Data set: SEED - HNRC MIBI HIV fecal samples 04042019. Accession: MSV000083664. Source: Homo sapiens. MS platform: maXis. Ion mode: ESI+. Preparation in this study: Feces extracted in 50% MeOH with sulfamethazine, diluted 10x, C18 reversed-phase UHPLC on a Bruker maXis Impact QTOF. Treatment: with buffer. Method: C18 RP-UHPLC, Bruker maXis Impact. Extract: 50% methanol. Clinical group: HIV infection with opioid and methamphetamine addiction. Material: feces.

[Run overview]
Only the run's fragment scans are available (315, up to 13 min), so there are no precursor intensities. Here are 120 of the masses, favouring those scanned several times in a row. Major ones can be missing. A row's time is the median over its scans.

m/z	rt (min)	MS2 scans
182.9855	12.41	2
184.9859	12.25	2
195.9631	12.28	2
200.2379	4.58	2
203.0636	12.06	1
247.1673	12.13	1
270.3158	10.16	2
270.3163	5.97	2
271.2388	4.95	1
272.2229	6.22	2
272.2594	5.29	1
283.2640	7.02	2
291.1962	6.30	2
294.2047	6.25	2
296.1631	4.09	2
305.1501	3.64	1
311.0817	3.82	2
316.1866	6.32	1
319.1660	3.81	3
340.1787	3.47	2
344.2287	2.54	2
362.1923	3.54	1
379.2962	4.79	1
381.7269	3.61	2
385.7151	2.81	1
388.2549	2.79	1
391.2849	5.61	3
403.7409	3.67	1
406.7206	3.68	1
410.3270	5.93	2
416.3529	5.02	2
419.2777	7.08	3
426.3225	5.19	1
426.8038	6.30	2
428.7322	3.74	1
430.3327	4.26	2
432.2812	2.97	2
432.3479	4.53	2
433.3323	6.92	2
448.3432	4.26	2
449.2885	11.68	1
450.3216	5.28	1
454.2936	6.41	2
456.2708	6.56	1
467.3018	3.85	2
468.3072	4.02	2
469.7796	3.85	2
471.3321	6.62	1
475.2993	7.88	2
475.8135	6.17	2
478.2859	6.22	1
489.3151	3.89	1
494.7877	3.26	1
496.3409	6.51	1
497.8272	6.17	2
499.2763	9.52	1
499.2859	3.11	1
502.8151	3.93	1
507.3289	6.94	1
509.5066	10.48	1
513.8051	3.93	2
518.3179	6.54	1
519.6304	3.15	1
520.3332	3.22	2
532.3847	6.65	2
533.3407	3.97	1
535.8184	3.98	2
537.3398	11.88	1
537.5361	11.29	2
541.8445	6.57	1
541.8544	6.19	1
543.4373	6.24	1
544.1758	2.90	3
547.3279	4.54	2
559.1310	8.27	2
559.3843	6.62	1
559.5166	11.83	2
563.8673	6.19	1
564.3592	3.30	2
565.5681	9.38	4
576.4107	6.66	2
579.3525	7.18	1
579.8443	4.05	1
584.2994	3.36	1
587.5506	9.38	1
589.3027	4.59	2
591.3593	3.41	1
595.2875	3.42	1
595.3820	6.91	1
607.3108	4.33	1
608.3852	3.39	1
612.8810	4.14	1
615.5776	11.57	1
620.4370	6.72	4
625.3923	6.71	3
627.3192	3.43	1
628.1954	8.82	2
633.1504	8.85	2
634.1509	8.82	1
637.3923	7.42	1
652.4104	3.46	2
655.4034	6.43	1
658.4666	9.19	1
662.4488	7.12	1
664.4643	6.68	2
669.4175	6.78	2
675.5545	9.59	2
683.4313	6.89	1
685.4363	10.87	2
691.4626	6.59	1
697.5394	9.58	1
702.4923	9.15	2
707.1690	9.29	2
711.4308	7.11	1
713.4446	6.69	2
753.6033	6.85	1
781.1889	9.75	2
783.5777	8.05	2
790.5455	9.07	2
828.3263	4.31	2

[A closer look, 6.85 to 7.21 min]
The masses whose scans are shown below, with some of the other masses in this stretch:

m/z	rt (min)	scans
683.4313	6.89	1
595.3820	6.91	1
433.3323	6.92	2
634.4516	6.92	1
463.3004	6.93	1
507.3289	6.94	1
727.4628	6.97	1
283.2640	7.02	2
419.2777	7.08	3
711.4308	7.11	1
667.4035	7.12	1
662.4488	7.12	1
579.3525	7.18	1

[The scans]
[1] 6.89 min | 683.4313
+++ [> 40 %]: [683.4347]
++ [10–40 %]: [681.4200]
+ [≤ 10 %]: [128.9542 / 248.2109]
Best ion formula, uncertain: C35H64NaO11+. Another ion of the same compound would help confirm this.

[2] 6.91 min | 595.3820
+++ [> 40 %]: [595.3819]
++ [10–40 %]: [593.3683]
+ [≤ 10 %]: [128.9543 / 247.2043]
Best ion formula, uncertain: C31H56NaO9+. Another ion of the same compound would help confirm this.

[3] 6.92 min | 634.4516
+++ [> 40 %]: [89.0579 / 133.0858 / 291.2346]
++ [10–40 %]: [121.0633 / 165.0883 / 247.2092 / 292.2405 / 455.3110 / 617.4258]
Precursor loses NH3 to 617.4258. Composition C33H64NO10+; not identified further. This scan alone may not settle the call.

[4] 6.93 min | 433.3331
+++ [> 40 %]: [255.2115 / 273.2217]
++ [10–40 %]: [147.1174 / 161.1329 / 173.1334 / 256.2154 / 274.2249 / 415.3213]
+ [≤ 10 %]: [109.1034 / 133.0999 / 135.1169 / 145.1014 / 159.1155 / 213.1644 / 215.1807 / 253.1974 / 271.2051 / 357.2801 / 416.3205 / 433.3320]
[M+H]+ of C27H44O4; a weak lead is Barbourgenin, CC1C2C(CC3C4CCC5CC(O)CCC5(C)C4CCC32C)OC12CCC(CO)CO2 or something close to it.

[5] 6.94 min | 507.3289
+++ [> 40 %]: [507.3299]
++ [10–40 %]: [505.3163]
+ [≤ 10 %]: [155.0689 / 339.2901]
Best ion formula, uncertain: C27H48NaO7+. Another ion of the same compound would help confirm this.

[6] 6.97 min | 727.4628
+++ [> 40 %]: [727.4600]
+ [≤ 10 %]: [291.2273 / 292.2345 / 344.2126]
Best ion formula, uncertain: C37H68NaO12+. Another ion of the same compound would help confirm this.

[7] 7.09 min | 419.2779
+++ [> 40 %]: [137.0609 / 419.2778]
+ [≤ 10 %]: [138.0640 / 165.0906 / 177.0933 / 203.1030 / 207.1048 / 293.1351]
Best ion formula, uncertain: C23H40NaO5+. This scan alone may not settle the call.

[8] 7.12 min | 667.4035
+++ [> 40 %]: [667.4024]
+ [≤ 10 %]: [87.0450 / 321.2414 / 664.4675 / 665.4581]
Composition C34H60NaO11+; not identified further. Another ion of the same compound would help confirm this.

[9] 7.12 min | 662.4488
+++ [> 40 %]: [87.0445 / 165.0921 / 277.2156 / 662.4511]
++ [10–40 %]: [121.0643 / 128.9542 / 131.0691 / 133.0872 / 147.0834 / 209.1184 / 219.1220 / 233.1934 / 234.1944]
[M+NH4]+ of C34H60O11; a weak lead is CCCCCCCCc1ccc(OCCOCCOCCOCCOCCOCCOCCOCCOCCOC(C)=O)cc1 or something close to it.
Ranked candidates for C34H60O11 [M+NH4]+:
  CCCCCCCCc1ccc(OCCOCCOCCOCCOCCOCCOCCOCCOCCOC(C)=O)cc1, p=0.22
  CC(=O)OCCOCCOCCOCCOCCOCCOCCOCCOCCOc1ccc(C(C)(C)CC(C)(C)C)cc1 (in silico), p=0.06
  other, p=0.72

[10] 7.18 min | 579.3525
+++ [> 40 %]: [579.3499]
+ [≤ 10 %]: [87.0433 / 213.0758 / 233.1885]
Likely formula C30H52O9 ([M+Na]+, ion C30H52NaO9+). Another ion of the same compound would help confirm this.

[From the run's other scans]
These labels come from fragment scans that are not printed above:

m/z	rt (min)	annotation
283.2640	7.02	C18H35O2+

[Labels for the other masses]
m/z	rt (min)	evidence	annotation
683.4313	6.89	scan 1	tentatively C35H64NaO11+
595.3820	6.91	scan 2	tentatively C31H56NaO9+
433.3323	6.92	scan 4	tentatively Barbourgenin or an isomer, C27H44O4 [M+H]+
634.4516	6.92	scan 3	probably C33H64NO10+
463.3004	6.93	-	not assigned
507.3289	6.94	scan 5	tentatively C27H48NaO7+
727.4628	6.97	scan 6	tentatively C37H68NaO12+
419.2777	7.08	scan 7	tentatively C23H40NaO5+
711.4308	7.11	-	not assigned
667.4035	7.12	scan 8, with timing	probably [M+Na]+ of the molecule that gives 662.4488 (C34H60O11), usually a lab contaminant
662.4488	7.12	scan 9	tentatively CCCCCCCCc1ccc(OCCOCCOCCOCCOCCOCCOCCOCCOCCOC(C)=O)cc1 or an isomer, C34H60O11 [M+NH4]+, usually a lab contaminant
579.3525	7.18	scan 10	probably C30H52O9 [M+Na]+

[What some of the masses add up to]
- At 7.12 min, 2 masses probably come from one molecule, tentatively CCCCCCCCc1ccc(OCCOCCOCCOCCOCCOCCOCCOCCOCCOC(C)=O)cc1 or an isomer (C34H60O11), usually a lab contaminant: 662.4488 [M+NH4]+ and 667.4035 [M+Na]+.